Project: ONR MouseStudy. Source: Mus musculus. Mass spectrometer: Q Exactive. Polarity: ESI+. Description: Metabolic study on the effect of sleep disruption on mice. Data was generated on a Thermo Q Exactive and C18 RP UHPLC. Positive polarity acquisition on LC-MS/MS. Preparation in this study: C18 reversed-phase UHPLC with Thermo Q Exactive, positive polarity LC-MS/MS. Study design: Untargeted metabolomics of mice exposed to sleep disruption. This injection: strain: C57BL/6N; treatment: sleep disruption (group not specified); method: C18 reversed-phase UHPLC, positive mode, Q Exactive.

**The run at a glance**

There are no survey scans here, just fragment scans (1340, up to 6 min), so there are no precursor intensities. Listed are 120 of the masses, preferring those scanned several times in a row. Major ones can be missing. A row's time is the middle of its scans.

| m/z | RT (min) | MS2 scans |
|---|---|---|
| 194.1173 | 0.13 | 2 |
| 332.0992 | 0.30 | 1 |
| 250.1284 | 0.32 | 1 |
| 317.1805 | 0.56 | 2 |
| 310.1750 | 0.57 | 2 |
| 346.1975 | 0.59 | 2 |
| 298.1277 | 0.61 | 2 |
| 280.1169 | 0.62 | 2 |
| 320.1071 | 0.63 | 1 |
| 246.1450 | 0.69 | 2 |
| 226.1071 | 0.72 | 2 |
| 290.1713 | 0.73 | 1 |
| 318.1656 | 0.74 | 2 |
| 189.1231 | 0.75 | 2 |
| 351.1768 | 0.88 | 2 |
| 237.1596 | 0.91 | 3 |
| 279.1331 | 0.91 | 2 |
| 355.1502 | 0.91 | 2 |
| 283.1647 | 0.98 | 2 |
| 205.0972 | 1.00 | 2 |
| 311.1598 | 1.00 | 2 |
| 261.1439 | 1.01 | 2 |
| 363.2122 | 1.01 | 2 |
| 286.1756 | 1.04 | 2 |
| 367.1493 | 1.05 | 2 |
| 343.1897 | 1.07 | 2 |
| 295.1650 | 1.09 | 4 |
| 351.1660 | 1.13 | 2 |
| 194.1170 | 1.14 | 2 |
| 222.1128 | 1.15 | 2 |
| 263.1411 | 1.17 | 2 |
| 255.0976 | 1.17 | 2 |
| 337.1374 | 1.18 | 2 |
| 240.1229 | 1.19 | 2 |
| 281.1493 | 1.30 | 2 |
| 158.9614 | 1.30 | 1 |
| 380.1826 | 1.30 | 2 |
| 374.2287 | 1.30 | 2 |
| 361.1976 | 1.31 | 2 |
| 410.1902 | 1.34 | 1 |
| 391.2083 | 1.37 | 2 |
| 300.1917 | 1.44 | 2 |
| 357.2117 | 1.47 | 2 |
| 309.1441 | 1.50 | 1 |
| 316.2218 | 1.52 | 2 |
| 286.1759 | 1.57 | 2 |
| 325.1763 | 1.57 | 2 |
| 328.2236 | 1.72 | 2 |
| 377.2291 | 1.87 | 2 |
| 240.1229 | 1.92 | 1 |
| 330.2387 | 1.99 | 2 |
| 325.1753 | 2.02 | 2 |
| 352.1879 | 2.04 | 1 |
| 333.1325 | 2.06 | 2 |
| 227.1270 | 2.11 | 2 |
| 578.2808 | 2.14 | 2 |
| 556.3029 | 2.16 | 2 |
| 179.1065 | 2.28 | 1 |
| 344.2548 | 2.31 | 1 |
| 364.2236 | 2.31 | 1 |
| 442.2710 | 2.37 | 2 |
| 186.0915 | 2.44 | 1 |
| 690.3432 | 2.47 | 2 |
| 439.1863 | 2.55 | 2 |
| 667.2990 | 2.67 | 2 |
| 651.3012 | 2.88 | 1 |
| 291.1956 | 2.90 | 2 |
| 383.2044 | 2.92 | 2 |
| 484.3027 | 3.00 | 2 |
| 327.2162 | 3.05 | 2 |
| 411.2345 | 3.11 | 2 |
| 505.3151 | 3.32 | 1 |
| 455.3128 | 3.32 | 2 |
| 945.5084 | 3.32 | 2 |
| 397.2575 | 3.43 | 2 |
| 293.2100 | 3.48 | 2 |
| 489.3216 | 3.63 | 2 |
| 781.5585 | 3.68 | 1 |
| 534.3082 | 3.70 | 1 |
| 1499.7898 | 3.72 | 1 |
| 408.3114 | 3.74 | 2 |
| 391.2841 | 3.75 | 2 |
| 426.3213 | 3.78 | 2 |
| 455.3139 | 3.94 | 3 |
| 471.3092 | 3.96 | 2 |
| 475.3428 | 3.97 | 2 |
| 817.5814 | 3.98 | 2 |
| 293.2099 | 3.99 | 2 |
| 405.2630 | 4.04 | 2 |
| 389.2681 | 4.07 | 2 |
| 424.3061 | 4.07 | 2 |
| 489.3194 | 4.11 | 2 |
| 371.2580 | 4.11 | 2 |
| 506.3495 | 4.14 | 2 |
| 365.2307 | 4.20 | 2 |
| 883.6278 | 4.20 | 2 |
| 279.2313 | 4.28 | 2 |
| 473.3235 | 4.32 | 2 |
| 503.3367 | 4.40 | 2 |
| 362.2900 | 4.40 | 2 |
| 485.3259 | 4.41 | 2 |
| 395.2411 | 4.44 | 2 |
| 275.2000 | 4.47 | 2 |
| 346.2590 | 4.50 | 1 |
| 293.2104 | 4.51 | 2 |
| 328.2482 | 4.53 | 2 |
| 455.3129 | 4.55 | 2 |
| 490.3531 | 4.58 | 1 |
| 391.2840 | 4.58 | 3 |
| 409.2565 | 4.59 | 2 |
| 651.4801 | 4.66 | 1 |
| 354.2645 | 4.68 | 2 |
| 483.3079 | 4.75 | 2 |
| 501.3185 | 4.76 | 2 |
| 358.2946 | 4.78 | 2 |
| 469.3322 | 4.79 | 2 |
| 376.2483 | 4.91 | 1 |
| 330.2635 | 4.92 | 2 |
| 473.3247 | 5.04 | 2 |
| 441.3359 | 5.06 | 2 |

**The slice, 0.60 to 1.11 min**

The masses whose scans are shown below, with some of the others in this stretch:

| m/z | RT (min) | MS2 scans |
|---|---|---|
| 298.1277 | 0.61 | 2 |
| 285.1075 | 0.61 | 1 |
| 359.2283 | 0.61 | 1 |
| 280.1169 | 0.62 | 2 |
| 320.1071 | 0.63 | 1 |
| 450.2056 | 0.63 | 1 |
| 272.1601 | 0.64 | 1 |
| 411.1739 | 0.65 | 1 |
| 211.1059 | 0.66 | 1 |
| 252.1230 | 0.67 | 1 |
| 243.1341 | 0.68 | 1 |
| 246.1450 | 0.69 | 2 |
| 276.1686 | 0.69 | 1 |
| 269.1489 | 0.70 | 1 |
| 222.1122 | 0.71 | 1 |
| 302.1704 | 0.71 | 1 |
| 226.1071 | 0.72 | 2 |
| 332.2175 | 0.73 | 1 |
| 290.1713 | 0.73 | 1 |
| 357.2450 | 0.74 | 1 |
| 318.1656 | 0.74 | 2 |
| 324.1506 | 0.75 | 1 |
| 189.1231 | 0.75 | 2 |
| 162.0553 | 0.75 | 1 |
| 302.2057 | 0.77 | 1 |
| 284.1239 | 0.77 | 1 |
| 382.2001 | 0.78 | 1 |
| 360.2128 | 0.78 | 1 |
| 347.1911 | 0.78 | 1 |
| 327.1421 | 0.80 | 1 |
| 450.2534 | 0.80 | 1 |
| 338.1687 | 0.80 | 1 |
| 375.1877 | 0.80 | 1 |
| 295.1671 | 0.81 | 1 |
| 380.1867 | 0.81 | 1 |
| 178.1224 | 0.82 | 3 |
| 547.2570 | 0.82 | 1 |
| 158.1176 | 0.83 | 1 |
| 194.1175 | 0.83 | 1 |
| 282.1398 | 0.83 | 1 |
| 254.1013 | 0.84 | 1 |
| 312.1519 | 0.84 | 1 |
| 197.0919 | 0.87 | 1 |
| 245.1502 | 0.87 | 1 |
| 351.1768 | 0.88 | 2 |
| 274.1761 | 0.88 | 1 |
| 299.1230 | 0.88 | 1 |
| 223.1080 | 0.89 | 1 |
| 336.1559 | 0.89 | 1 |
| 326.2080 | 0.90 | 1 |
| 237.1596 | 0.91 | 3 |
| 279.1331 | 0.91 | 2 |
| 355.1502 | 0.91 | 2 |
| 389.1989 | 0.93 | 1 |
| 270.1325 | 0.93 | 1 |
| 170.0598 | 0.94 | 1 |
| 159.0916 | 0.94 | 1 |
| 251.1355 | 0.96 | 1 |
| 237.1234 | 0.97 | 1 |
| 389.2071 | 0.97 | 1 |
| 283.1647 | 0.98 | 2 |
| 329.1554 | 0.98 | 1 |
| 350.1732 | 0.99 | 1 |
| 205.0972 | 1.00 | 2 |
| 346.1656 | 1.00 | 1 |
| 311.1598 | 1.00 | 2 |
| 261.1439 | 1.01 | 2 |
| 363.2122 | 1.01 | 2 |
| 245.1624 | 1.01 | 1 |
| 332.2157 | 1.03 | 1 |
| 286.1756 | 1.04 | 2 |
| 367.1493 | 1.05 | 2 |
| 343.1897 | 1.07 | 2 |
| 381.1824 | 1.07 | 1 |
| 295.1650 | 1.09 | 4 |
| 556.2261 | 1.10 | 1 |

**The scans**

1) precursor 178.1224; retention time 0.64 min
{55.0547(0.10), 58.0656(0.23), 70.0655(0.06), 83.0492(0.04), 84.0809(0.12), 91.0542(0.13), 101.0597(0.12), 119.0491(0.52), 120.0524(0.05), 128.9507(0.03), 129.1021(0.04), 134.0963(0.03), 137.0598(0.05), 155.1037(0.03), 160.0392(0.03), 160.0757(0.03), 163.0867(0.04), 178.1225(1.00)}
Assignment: Ion C11H16NO+, likely [M+H]+ of C11H15NO; structure open. Confidence 0.92.
Peak assignments: 55.0547 C4H7+; 58.0656 C3H8N+; 70.0655 C4H8N+; 83.0492 C5H7O+ (C6H9N lost); 84.0809 C5H10N+ (C6H6O lost); 91.0542 C7H7+ (C4H9NO lost); 119.0491 C8H7O+ (C3H9N lost); 134.0963 C9H12N+ (C2H4O lost); 178.1225 C11H16NO+ (precursor)

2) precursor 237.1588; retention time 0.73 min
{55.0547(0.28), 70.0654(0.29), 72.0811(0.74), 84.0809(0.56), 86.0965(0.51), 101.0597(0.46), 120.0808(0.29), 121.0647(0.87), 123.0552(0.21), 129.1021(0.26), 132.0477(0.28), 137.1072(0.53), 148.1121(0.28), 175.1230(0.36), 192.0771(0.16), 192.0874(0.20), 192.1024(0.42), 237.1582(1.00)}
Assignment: Tentative composition C13H21N2O2+. Confidence 0.55.
Peak assignments: 55.0547 C4H7+; 70.0654 C4H8N+; 72.0811 C4H10N+; 84.0809 C5H10N+; 86.0965 C5H12N+; 101.0597 C5H9O2+; 120.0808 C8H10N+; 121.0647 C8H9O+; 123.0552 C6H7N2O+; 129.1021 C6H13N2O+; 137.1072 C8H13N2+; 148.1121 C10H14N+ (C3H7NO2 lost); 175.1230 C11H15N2+ (C2H6O2 lost); 192.1024 C11H14NO2+ (C2H7N lost); 237.1582 C13H21N2O2+ (precursor)

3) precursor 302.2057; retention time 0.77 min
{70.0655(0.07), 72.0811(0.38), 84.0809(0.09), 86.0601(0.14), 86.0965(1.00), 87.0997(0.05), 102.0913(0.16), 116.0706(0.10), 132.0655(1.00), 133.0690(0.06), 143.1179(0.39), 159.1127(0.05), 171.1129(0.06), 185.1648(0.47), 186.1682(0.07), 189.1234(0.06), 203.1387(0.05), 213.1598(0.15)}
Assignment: Ion C14H28N3O4+, likely [M+H]+ of C14H27N3O4; structure open. Confidence 0.71.
Peak assignments: 70.0655 C4H8N+; 72.0811 C4H10N+; 84.0809 C5H10N+; 86.0601 C4H8NO+; 86.0965 C5H12N+; 102.0913 C5H12NO+; 116.0706 C5H10NO2+; 132.0655 C5H10NO3+; 143.1179 C7H15N2O+; 159.1127 C7H15N2O2+; 171.1129 C8H15N2O2+; 185.1648 C10H21N2O+; 189.1234 C8H17N2O3+; 203.1387 C9H19N2O3+ (C5H9NO lost); 213.1598 C11H21N2O2+ (C3H7NO2 lost)

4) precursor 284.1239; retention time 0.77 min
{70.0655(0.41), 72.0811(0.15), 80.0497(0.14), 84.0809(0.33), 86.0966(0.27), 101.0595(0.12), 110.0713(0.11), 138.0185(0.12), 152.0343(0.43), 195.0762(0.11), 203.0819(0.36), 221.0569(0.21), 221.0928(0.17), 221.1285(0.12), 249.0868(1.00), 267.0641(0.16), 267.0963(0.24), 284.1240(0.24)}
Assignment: The ion is C12H18N3O5+. Confidence 0.99.
Peak assignments: 70.0655 C4H8N+; 72.0811 C4H10N+; 80.0497 C5H6N+; 84.0809 C5H10N+; 86.0966 C5H12N+; 101.0595 C5H9O2+; 110.0713 C5H8N3+; 138.0185 C6H4NO3+; 152.0343 C7H6NO3+; 195.0762 C9H11N2O3+ (C3H7NO2 lost); 203.0819 C11H11N2O2+; 221.0569 C10H9N2O4+; 221.0928 C11H13N2O3+ (CH5NO2 lost); 249.0868 C12H13N2O4+ (H2O + NH3 lost); 267.0963 C12H15N2O5+ (NH3 lost); 284.1240 C12H18N3O5+ (precursor)

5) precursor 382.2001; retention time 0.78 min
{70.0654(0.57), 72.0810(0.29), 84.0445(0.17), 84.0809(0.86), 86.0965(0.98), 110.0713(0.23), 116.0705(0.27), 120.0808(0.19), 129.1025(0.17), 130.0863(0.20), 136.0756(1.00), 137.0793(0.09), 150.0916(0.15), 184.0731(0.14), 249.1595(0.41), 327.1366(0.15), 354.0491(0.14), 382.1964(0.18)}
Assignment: Ion C18H28N3O6+, likely [M+H]+ of C18H27N3O6; structure open. Confidence 0.70.
Peak assignments: 70.0654 C4H8N+; 72.0810 C4H10N+; 84.0445 C4H6NO+; 84.0809 C5H10N+; 86.0965 C5H12N+; 110.0713 C5H8N3+; 116.0705 C5H10NO2+; 120.0808 C8H10N+; 129.1025 C6H13N2O+; 130.0863 C6H12NO2+; 136.0756 C8H10NO+; 150.0916 C9H12NO+; 249.1595 C14H21N2O2+; 382.1964 C18H28N3O6+ (precursor)

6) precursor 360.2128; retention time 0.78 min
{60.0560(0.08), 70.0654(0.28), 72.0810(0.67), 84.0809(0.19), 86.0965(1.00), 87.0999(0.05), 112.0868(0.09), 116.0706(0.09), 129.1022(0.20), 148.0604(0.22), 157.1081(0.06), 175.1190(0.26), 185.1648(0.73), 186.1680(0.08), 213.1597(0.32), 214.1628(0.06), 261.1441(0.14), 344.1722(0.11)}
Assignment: Ion C16H30N3O6+, likely [M+H]+ of C16H29N3O6; structure open. Confidence 0.91. Class: Polypeptides. A better scan would help confirm this.
Peak assignments: 70.0654 C4H8N+; 72.0810 C4H10N+; 84.0809 C5H10N+; 86.0965 C5H12N+; 112.0868 C5H10N3+; 116.0706 C5H10NO2+; 129.1022 C6H13N2O+; 148.0604 C5H10NO4+; 185.1648 C10H21N2O+; 213.1597 C11H21N2O2+; 261.1441 C11H21N2O5+ (C5H9NO lost)
Possible structures for C16H29N3O6 [M+H]+ (probability): Val-Ile-Glu, CCC(C)C(NC(=O)C(N)C(C)C)C(=O)NC(CCC(=O)O)C(=O)O: 0.05; Leu-Val-Glu, CC(C)CC(N)C(=O)NC(C(=O)NC(CCC(=O)O)C(=O)O)C(C)C: 0.04; Ile-Val-Glu, CCC(C)C(N)C(=O)NC(C(=O)NC(CCC(=O)O)C(=O)O)C(C)C: 0.03; not listed: 0.88

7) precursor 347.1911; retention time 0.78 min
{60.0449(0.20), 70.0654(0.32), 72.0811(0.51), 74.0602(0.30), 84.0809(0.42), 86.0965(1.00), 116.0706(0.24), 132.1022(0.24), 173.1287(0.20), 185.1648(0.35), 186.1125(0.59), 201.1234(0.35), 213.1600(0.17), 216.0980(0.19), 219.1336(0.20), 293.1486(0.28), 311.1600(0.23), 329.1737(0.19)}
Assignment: Ion C14H27N4O6+, likely [M+H]+ of C14H26N4O6; structure open. Confidence 0.75.
Peak assignments: 60.0449 C2H6NO+; 70.0654 C4H8N+; 72.0811 C4H10N+; 74.0602 C3H8NO+; 84.0809 C5H10N+; 86.0965 C5H12N+; 116.0706 C5H10NO2+; 132.1022 C6H14NO2+; 173.1287 C8H17N2O2+; 185.1648 C10H21N2O+; 186.1125 C9H16NO3+; 201.1234 C9H17N2O3+; 213.1600 C11H21N2O2+; 216.0980 C8H14N3O4+; 219.1336 C9H19N2O4+

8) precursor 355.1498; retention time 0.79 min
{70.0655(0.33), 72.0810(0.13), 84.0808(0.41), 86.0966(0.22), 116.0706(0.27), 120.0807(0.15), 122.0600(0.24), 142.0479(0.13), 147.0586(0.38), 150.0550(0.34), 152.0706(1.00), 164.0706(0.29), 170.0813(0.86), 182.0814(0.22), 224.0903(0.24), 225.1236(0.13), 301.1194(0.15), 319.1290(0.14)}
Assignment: Ion C16H23N2O7+, likely [M+H]+ of C16H22N2O7; structure open. Confidence 0.80.
Peak assignments: 70.0655 C4H8N+; 72.0810 C4H10N+; 84.0808 C5H10N+; 86.0966 C5H12N+; 116.0706 C5H10NO2+; 120.0807 C8H10N+; 122.0600 C7H8NO+; 150.0550 C8H8NO2+; 152.0706 C8H10NO2+; 164.0706 C9H10NO2+; 170.0813 C8H12NO3+; 182.0814 C9H12NO3+; 225.1236 C11H17N2O3+; 301.1194 C16H17N2O4+ (3 H2O lost); 319.1290 C16H19N2O5+ (2 H2O lost)

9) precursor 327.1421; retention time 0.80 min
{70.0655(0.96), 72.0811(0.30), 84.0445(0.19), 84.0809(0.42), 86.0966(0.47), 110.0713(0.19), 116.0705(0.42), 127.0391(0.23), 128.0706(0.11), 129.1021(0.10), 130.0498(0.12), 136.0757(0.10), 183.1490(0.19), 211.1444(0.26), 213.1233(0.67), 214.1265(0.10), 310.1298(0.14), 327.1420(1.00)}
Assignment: Low-mass fragments fit 136.0757 C8H10NO+, 130.0498 C5H8NO3+, 127.0391 C6H7O3+, 116.0705 C5H10NO2+, 86.0966 C5H12N+, 84.0809 C5H10N+, 84.0445 C4H6NO+, 72.0811 C4H10N+, 70.0655 C4H8N+.

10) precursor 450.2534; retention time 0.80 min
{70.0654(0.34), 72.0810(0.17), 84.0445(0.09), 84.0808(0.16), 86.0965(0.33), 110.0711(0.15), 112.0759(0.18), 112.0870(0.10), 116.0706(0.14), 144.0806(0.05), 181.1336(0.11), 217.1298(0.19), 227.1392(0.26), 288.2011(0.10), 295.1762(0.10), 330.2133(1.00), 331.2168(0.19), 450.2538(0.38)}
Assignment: Tentative composition C18H36N5O8+. Confidence 0.52.
Peak assignments: 70.0654 C4H8N+; 72.0810 C4H10N+; 84.0445 C4H6NO+; 84.0808 C5H10N+; 86.0965 C5H12N+; 110.0711 C5H8N3+; 112.0759 C6H10NO+; 112.0870 C5H10N3+; 116.0706 C5H10NO2+; 144.0806 C10H10N+; 181.1336 C10H17N2O+; 217.1298 C8H17N4O3+; 227.1392 C11H19N2O3+; 295.1762 C13H27O7+; 330.2133 C14H28N5O4+; 450.2538 C18H36N5O8+ (precursor)

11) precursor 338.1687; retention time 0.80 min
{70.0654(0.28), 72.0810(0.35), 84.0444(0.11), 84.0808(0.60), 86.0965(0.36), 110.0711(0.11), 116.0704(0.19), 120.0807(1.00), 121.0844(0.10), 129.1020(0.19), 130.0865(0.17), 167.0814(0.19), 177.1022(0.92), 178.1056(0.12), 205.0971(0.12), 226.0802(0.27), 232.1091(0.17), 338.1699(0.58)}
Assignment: Ion C16H24N3O5+, likely [M+H]+ of C16H23N3O5; structure open. Confidence 0.77.
Peak assignments: 70.0654 C4H8N+; 72.0810 C4H10N+; 84.0444 C4H6NO+; 84.0808 C5H10N+; 86.0965 C5H12N+; 110.0711 C5H8N3+; 116.0704 C5H10NO2+; 120.0807 C8H10N+; 129.1020 C6H13N2O+; 130.0865 C6H12NO2+; 167.0814 C8H11N2O2+; 177.1022 C10H13N2O+; 205.0971 C11H13N2O2+; 338.1699 C16H24N3O5+ (precursor)

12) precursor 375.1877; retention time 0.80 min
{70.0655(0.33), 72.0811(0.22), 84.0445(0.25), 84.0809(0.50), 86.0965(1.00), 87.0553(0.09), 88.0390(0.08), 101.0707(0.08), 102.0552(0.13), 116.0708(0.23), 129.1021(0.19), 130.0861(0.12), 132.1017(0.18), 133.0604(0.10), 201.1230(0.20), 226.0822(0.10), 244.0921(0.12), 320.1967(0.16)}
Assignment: Ion C15H27N4O7+, likely [M+H]+ of C15H26N4O7; structure open. A better scan would help confirm this. Confidence 0.90.
Peak assignments: 70.0655 C4H8N+; 72.0811 C4H10N+; 84.0445 C4H6NO+; 84.0809 C5H10N+; 86.0965 C5H12N+; 87.0553 C3H7N2O+; 88.0390 C3H6NO2+; 101.0707 C4H9N2O+; 102.0552 C4H8NO2+; 116.0708 C5H10NO2+; 129.1021 C6H13N2O+; 130.0861 C6H12NO2+; 132.1017 C6H14NO2+; 133.0604 C4H9N2O3+; 201.1230 C9H17N2O3+; 226.0822 C9H12N3O4+; 244.0921 C9H14N3O5+

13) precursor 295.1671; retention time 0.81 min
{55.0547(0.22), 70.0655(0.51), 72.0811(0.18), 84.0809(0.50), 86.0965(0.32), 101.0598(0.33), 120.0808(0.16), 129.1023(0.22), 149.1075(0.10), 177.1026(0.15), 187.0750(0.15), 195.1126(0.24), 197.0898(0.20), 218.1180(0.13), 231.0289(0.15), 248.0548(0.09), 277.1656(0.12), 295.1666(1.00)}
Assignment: Low-mass fragments fit 149.1075 C9H13N2+, 129.1023 C6H13N2O+, 120.0808 C8H10N+, 101.0598 C5H9O2+, 86.0965 C5H12N+, 84.0809 C5H10N+, 72.0811 C4H10N+, 70.0655 C4H8N+, 55.0547 C4H7+.

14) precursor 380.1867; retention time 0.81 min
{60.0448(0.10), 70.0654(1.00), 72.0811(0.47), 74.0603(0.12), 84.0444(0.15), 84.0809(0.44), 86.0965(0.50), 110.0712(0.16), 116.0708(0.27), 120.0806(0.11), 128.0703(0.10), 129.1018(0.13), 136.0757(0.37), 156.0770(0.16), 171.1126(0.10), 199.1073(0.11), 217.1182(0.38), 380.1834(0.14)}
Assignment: Low-mass fragments fit 120.0806 C8H10N+, 116.0708 C5H10NO2+, 110.0712 C5H8N3+, 86.0965 C5H12N+, 84.0809 C5H10N+, 84.0444 C4H6NO+, 74.0603 C3H8NO+, 72.0811 C4H10N+, 70.0654 C4H8N+, 60.0448 C2H6NO+.

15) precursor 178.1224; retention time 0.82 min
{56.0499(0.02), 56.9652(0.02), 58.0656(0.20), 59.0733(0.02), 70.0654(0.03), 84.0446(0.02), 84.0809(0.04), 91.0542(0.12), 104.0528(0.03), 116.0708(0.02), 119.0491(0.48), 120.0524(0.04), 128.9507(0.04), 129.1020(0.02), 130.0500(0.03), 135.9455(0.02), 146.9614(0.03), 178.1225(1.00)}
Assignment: The ion is C11H16NO+. Confidence 1.00.
Peak assignments: 58.0656 C3H8N+; 70.0654 C4H8N+; 84.0446 C4H6NO+ (C7H10 lost); 84.0809 C5H10N+ (C6H6O lost); 91.0542 C7H7+ (C4H9NO lost); 119.0491 C8H7O+ (C3H9N lost); 178.1225 C11H16NO+ (precursor)
Possible structures for C11H16NO [M]+ (probability): (3-formylphenyl)methyl-trimethylazanium, C[N+](C)(C)Cc1cccc(C=O)c1: 0.34; (2-formylphenyl)methyl-trimethylazanium, C[N+](C)(C)Cc1ccccc1C=O: 0.27; trimethyl(phenacyl)azanium, C[N+](C)(C)CC(=O)c1ccccc1: 0.16; (4-formylphenyl)methyl-trimethylazanium, C[N+](C)(C)Cc1ccc(C=O)cc1: 0.04; not listed: 0.19

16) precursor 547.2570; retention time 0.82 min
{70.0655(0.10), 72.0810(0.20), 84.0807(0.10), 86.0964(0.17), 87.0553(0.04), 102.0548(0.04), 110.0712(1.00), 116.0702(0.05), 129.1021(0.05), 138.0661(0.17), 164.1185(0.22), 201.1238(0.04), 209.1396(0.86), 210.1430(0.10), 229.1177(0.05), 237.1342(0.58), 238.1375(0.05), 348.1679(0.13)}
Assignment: Low-mass fragments fit 116.0702 C5H10NO2+, 86.0964 C5H12N+, 84.0807 C5H10N+, 72.0810 C4H10N+, 70.0655 C4H8N+.

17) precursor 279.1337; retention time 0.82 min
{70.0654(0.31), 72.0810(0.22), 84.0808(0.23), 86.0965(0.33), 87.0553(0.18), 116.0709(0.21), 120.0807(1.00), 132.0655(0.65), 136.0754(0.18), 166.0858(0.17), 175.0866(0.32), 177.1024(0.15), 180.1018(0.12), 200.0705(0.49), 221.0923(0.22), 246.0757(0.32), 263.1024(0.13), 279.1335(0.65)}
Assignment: Ion C14H19N2O4+, likely [M+H]+ of C14H18N2O4; structure open. Confidence 0.80. Class: Carboxylic acids and derivatives.
Peak assignments: 70.0654 C4H8N+; 72.0810 C4H10N+; 84.0808 C5H10N+; 86.0965 C5H12N+; 87.0553 C3H7N2O+; 116.0709 C5H10NO2+; 120.0807 C8H10N+; 132.0655 C5H10NO3+; 136.0754 C8H10NO+; 166.0858 C9H12NO2+; 175.0866 C10H11N2O+; 177.1024 C10H13N2O+; 180.1018 C10H14NO2+ (C4H5NO2 lost); 200.0705 C12H10NO2+; 221.0923 C11H13N2O3+ (C3H6O lost); 263.1024 C13H15N2O4+ (CH4 lost); 279.1335 C14H19N2O4+ (precursor)
Possible structures for C14H18N2O4 [M+H]+ (probability): NC(Cc1ccccc1)C(=O)N1CC(O)CC1C(=O)O: 0.39; not listed: 0.61

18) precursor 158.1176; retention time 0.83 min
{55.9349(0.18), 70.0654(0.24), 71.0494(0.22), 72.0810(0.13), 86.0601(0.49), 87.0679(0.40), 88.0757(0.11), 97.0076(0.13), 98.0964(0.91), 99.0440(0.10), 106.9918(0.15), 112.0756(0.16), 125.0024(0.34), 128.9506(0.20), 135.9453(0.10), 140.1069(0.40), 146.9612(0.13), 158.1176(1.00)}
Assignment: Ion C8H16NO2+, likely [M+H]+ of C8H15NO2; structure open. Confidence 0.75.
Peak assignments: 70.0654 C4H8N+ (C4H8O2 lost); 71.0494 C4H7O+ (C4H9NO lost); 72.0810 C4H10N+ (C4H6O2 lost); 86.0601 C4H8NO+ (C4H8O lost); 88.0757 C4H10NO+ (C4H6O lost); 98.0964 C6H12N+ (C2H4O2 lost); 99.0440 C5H7O2+ (C3H9N lost); 112.0756 C6H10NO+ (C2H6O lost); 140.1069 C8H14NO+ (H2O lost); 158.1176 C8H16NO2+ (precursor)

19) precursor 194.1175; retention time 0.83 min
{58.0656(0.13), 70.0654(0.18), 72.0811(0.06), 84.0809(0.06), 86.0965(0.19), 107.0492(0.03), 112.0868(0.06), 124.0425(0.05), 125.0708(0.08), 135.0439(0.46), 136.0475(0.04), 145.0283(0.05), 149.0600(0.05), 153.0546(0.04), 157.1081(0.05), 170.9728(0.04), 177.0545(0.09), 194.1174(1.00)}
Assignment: Ion C11H16NO2+, likely [M+H]+ of C11H15NO2; structure open. Confidence 0.80.
Peak assignments: 58.0656 C3H8N+; 70.0654 C4H8N+; 72.0811 C4H10N+; 84.0809 C5H10N+; 86.0965 C5H12N+; 107.0492 C7H7O+ (C4H9NO lost); 135.0439 C8H7O2+ (C3H9N lost); 149.0600 C9H9O2+ (C2H7N lost); 194.1174 C11H16NO2+ (precursor)

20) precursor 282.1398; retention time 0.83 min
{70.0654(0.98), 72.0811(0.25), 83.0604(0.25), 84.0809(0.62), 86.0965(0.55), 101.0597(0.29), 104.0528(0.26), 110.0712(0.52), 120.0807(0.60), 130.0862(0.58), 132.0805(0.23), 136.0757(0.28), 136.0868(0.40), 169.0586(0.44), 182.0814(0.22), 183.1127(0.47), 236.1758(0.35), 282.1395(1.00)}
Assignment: Low-mass fragments fit 110.0712 C5H8N3+, 83.0604 C4H7N2+, 72.0811 C4H10N+, 70.0654 C4H8N+.

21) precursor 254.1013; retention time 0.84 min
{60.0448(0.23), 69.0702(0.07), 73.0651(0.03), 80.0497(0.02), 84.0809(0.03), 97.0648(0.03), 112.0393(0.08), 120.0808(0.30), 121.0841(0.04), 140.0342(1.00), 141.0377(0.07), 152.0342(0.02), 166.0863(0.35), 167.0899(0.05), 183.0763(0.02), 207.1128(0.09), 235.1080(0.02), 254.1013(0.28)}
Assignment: Ion C12H16NO5+, likely [M+H]+ of C12H15NO5; structure open. Confidence 0.86.
Peak assignments: 60.0448 C2H6NO+; 69.0702 C5H9+; 112.0393 C5H6NO2+; 120.0808 C8H10N+; 140.0342 C6H6NO3+; 166.0863 C9H12NO2+ (C3H4O3 lost); 254.1013 C12H16NO5+ (precursor)

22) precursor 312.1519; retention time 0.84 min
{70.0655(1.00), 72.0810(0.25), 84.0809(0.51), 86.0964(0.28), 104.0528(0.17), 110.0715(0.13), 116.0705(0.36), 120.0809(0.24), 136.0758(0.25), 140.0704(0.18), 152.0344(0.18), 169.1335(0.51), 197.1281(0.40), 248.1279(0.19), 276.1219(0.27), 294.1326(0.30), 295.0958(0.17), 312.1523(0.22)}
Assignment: Ion C12H23N3NaO5+, likely [M+Na]+ of C12H23N3O5; structure open. This ion alone may not settle the call. Confidence 0.84.
Peak assignments: 70.0655 C4H8N+; 72.0810 C4H10N+; 84.0809 C5H10N+; 86.0964 C5H12N+; 110.0715 C5H8N3+; 116.0705 C5H10NO2+; 120.0809 C8H10N+; 136.0758 C8H10NO+; 140.0704 C7H10NO2+; 152.0344 C7H6NO3+; 169.1335 C9H17N2O+; 197.1281 C10H17N2O2+; 312.1523 C12H23N3NaO5+ (precursor)

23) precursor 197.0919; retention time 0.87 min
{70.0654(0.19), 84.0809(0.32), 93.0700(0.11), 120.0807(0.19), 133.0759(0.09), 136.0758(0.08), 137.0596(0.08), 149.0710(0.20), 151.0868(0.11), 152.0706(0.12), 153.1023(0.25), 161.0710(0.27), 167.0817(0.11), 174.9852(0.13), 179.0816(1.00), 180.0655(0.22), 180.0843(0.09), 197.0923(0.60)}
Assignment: The ion is C9H13N2O3+. Confidence 0.99.
Peak assignments: 70.0654 C4H8N+; 84.0809 C5H10N+; 93.0700 C7H9+; 120.0807 C8H10N+ (CH3NO3 lost); 133.0759 C8H9N2+ (CH2O2 + H2O lost); 136.0758 C8H10NO+ (CH3NO2 lost); 137.0596 C8H9O2+ (CH4N2O lost); 149.0710 C8H9N2O+ (CH4O2 lost); 151.0868 C8H11N2O+ (CH2O2 lost); 152.0706 C8H10NO2+ (CH3NO lost); 153.1023 C8H13N2O+ (CO2 lost); 161.0710 C9H9N2O+ (2 H2O lost); 167.0817 C8H11N2O2+ (CH2O lost); 179.0816 C9H11N2O2+ (H2O lost); 180.0655 C9H10NO3+ (NH3 lost); 197.0923 C9H13N2O3+ (precursor)

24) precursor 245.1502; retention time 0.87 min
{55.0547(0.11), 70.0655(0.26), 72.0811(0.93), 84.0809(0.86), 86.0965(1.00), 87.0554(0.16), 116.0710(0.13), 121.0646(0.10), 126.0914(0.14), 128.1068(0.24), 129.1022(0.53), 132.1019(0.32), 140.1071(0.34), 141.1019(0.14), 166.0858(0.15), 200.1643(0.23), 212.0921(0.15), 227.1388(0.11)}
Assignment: Ion C11H21N2O4+, likely [M+H]+ of C11H20N2O4; structure open. Confidence 0.96. Class: Carboxylic acids and derivatives.
Peak assignments: 55.0547 C4H7+; 70.0655 C4H8N+; 72.0811 C4H10N+; 84.0809 C5H10N+; 86.0965 C5H12N+; 87.0554 C3H7N2O+; 116.0710 C5H10NO2+; 121.0646 C8H9O+; 126.0914 C7H12NO+; 128.1068 C7H14NO+; 129.1022 C6H13N2O+; 132.1019 C6H14NO2+; 140.1071 C8H14NO+; 141.1019 C7H13N2O+; 166.0858 C9H12NO2+; 227.1388 C11H19N2O3+ (H2O lost)

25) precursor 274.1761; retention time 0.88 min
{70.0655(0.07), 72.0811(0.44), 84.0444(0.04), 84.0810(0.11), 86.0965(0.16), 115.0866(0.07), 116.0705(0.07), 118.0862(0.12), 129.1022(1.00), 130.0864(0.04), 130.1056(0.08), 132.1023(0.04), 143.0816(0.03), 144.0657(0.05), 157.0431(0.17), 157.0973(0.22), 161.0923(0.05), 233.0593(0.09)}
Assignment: Ion C12H24N3O4+, likely [M+H]+ of C12H23N3O4; structure open. Confidence 0.95.
Peak assignments: 70.0655 C4H8N+; 72.0811 C4H10N+; 84.0444 C4H6NO+; 84.0810 C5H10N+; 86.0965 C5H12N+; 115.0866 C5H11N2O+; 116.0705 C5H10NO2+; 118.0862 C5H12NO2+; 129.1022 C6H13N2O+; 130.0864 C6H12NO2+; 144.0657 C6H10NO3+; 157.0973 C7H13N2O2+; 161.0923 C6H13N2O3+
Possible structures for C12H23N3O4 [M+H]+ (probability): Gly-Val-Val, CC(C)C(NC(=O)C(NC(=O)CN)C(C)C)C(=O)O: 0.45; Val-Gly-Val, CC(C)C(N)C(=O)NCC(=O)NC(C(=O)O)C(C)C: 0.05; not listed: 0.50

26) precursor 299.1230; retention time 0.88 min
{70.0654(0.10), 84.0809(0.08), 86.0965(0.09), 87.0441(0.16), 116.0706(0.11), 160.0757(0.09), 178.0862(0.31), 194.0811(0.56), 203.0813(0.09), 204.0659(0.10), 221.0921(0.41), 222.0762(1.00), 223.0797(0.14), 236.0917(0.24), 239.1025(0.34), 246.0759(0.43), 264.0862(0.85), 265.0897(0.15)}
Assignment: Tentative composition C13H19N2O6+. Confidence 0.74.
Peak assignments: 70.0654 C4H8N+; 84.0809 C5H10N+; 86.0965 C5H12N+; 87.0441 C4H7O2+; 116.0706 C5H10NO2+; 160.0757 C10H10NO+; 178.0862 C10H12NO2+; 194.0811 C10H12NO3+; 203.0813 C11H11N2O2+; 204.0659 C11H10NO3+; 221.0921 C11H13N2O3+ (C2H6O3 lost); 222.0762 C11H12NO4+ (C2H7NO2 lost); 236.0917 C12H14NO4+ (CH5NO2 lost); 239.1025 C11H15N2O4+ (C2H4O2 lost); 246.0759 C13H12NO4+ (2 H2O + NH3 lost); 264.0862 C13H14NO5+ (H2O + NH3 lost)
Possible structures for C13H15NO6 [M+NH4]+ (probability): O=C(O)CCc1cc(O)c2n(c1=O)C(C(=O)O)CCC2: 0.16; not listed: 0.84

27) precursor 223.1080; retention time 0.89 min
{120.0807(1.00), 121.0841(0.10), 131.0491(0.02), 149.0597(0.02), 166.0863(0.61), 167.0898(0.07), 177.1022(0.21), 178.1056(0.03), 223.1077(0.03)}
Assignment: Neutral formula C11H14N2O3 ([M+H]+); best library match Glycyl-L-phenylalanine, SMILES c1ccccc1CC(NC(=O)CN)C(=O)O. Compound class: Organic acids and derivatives / Carboxylic acids and derivatives.
Peak assignments: 120.0807 C8H10N+ phenylalanine immonium; 131.0491 C9H7O+ (C2H8N2O2 lost); 149.0597 C9H9O2+ (C2H6N2O lost); 166.0863 C9H12NO2+ (C2H3NO lost); 177.1022 C10H13N2O+ (CH2O2 lost); 223.1077 C11H15N2O3+ (precursor)

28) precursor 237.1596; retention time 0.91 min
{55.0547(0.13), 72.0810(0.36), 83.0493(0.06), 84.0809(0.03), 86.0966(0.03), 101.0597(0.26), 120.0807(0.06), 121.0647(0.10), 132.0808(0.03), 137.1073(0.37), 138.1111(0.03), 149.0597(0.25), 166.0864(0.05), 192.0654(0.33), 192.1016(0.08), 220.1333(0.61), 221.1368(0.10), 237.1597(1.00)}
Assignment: Ion C13H21N2O2+, likely [M+H]+ of C13H20N2O2; structure open. Confidence 0.83.
Peak assignments: 55.0547 C4H7+; 72.0810 C4H10N+; 83.0493 C5H7O+; 84.0809 C5H10N+; 86.0966 C5H12N+; 101.0597 C5H9O2+; 120.0807 C8H10N+; 121.0647 C8H9O+; 132.0808 C9H10N+; 137.1073 C8H13N2+; 149.0597 C9H9O2+ (C4H12N2 lost); 166.0864 C9H12NO2+ (C4H9N lost); 192.1016 C11H14NO2+ (C2H7N lost); 220.1333 C13H18NO2+ (NH3 lost); 237.1597 C13H21N2O2+ (precursor)
Possible structures for C13H20N2O2 [M+H]+ (probability): N-(4-aminobutyl)-3-(4-hydroxyphenyl)propanimidic acid, NCCCCNC(=O)CCc1ccc(O)cc1: 0.23; N-(4-aminobutyl)-3-(2-hydroxyphenyl)propanamide, NCCCCNC(=O)CCc1ccccc1O: 0.12; not listed: 0.65

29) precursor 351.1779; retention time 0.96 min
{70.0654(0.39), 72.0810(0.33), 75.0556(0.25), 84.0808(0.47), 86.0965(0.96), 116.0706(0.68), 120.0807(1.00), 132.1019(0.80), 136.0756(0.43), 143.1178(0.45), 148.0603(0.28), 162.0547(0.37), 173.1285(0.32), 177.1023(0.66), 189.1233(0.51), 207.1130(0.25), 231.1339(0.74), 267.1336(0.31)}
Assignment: Ion C14H27N2O8+, likely [M+H]+ of C14H26N2O8; structure open. Confidence 0.95. Class: Carboxylic acids and derivatives.
Peak assignments: 70.0654 C4H8N+; 72.0810 C4H10N+; 75.0556 C2H7N2O+; 84.0808 C5H10N+; 86.0965 C5H12N+; 116.0706 C5H10NO2+; 120.0807 C8H10N+; 132.1019 C6H14NO2+; 136.0756 C8H10NO+; 143.1178 C7H15N2O+; 148.0603 C5H10NO4+; 162.0547 C9H8NO2+; 173.1285 C8H17N2O2+; 177.1023 C10H13N2O+; 189.1233 C8H17N2O3+; 207.1130 C11H15N2O2+; 231.1339 C10H19N2O4+; 267.1336 C13H19N2O4+

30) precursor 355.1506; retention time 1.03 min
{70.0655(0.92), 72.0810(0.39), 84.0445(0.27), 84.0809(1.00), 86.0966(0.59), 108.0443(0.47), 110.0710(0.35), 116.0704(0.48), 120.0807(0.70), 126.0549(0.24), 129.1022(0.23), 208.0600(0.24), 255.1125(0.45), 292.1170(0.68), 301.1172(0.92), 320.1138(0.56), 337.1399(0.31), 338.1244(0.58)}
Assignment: Ion C16H23N2O7+, likely [M+H]+ of C16H22N2O7; structure open. Confidence 0.80.
Peak assignments: 70.0655 C4H8N+; 72.0810 C4H10N+; 84.0445 C4H6NO+; 84.0809 C5H10N+; 86.0966 C5H12N+; 108.0443 C6H6NO+; 116.0704 C5H10NO2+; 120.0807 C8H10N+; 126.0549 C6H8NO2+; 129.1022 C6H13N2O+; 208.0600 C10H10NO4+; 255.1125 C15H15N2O2+; 292.1170 C15H18NO5+ (CH5NO2 lost); 301.1172 C16H17N2O4+ (3 H2O lost); 320.1138 C16H18NO6+ (H2O + NH3 lost); 337.1399 C16H21N2O6+ (H2O lost); 338.1244 C16H20NO7+ (NH3 lost)

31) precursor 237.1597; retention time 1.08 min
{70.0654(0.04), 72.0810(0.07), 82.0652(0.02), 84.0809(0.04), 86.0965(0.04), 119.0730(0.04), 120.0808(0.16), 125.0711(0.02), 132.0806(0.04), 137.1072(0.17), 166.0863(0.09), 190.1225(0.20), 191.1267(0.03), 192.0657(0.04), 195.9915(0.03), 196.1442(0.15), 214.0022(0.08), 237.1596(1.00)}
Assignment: Tentative composition C13H21N2O2+. Confidence 0.84.
Peak assignments: 70.0654 C4H8N+; 72.0810 C4H10N+; 82.0652 C5H8N+; 84.0809 C5H10N+; 86.0965 C5H12N+; 119.0730 C8H9N+•; 120.0808 C8H10N+; 125.0711 C6H9N2O+; 132.0806 C9H10N+; 137.1072 C8H13N2+; 166.0863 C9H12NO2+ (C4H9N lost); 190.1225 C12H16NO+ (CH5NO lost); 237.1596 C13H21N2O2+ (precursor)
Possible structures for C13H20N2O2 [M+H]+ (probability): Levodropropizine, OCC(O)CN1CCN(c2ccccc2)CC1: 0.26; not listed: 0.74

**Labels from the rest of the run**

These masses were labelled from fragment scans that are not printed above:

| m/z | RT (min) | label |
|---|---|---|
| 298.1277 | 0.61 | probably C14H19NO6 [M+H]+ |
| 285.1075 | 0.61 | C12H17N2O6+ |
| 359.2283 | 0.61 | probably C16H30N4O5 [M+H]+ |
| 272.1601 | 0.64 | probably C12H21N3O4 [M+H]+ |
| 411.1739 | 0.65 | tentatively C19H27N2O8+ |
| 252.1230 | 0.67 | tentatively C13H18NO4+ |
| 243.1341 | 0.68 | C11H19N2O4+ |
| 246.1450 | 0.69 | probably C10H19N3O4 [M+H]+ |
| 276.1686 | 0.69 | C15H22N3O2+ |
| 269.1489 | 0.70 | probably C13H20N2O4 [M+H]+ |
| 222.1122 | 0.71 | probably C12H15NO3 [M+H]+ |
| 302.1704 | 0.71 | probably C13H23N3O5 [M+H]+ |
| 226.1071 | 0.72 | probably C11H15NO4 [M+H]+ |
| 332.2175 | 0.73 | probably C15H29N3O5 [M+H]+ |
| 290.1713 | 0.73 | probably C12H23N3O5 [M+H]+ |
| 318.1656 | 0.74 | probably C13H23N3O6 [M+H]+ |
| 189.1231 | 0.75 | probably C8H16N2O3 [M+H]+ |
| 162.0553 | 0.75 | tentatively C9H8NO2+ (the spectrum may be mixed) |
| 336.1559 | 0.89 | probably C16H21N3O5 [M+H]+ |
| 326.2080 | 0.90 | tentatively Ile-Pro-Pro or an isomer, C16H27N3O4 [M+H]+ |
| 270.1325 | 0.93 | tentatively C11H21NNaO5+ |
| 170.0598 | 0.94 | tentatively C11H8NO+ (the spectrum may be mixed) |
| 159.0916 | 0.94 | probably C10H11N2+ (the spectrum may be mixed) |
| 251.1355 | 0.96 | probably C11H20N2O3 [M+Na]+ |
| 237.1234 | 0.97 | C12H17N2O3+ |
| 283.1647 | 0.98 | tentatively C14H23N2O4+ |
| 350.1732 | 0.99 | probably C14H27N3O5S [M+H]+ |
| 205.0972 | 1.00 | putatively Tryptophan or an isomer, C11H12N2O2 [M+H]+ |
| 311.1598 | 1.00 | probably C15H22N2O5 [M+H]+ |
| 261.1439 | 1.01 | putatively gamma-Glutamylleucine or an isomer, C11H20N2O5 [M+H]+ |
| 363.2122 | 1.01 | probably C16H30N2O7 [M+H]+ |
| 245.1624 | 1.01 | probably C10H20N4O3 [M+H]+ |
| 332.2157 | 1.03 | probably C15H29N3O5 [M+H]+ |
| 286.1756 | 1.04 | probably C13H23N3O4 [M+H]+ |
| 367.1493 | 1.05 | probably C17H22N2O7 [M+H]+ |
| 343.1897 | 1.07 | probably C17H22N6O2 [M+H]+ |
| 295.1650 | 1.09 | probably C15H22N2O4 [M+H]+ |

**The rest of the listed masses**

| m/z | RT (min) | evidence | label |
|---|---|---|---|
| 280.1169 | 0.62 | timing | probably [M+H-H2O]+ of the molecule that gives 298.1277 (C14H19NO6) |
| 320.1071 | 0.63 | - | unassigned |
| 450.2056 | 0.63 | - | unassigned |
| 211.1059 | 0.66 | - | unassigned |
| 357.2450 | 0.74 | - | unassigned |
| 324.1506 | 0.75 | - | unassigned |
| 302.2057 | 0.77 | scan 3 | probably C14H27N3O4 [M+H]+ |
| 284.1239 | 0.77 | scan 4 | C12H18N3O5+ |
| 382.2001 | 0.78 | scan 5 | probably C18H27N3O6 [M+H]+ |
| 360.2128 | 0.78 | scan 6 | probably C16H29N3O6 [M+H]+ |
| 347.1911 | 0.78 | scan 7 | probably C14H26N4O6 [M+H]+ |
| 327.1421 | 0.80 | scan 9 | unassigned |
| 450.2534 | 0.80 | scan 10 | tentatively C18H36N5O8+ |
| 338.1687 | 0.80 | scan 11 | probably C16H23N3O5 [M+H]+ |
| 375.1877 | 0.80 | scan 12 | probably C15H26N4O7 [M+H]+ |
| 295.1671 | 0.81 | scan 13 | unassigned |
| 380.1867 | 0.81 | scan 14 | unassigned |
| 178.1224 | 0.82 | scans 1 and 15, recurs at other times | probably C11H15NO [M+H]+ (perhaps background, or a peak's tail) |
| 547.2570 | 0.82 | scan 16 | unassigned |
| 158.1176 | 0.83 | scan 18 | probably C8H15NO2 [M+H]+ |
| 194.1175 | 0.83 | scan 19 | probably C11H15NO2 [M+H]+ |
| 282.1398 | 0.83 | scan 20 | unassigned |
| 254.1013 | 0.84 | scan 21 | probably C12H15NO5 [M+H]+ |
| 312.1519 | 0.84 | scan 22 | probably C12H23N3O5 [M+Na]+ |
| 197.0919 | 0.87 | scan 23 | C9H13N2O3+ |
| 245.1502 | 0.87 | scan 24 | probably C11H20N2O4 [M+H]+ |
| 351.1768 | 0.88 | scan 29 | probably C14H26N2O8 [M+H]+ |
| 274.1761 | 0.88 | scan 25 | probably C12H23N3O4 [M+H]+ |
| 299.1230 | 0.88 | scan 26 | tentatively C13H19N2O6+ |
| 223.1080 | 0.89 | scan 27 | putatively Glycyl-L-phenylalanine, C11H14N2O3 [M+H]+ |
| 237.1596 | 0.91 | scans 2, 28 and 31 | probably C13H20N2O2 [M+H]+ |
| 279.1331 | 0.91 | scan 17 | probably C14H18N2O4 [M+H]+ |
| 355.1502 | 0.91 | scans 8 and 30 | probably C16H22N2O7 [M+H]+ |
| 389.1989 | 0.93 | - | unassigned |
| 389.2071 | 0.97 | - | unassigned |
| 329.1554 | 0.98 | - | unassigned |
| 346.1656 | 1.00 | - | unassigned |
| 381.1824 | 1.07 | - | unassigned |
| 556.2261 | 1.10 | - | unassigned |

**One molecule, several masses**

- At 0.61 min, 2 masses probably come from one molecule, C14H19NO6: 298.1277 [M+H]+ and 280.1169 [M+H-H2O]+.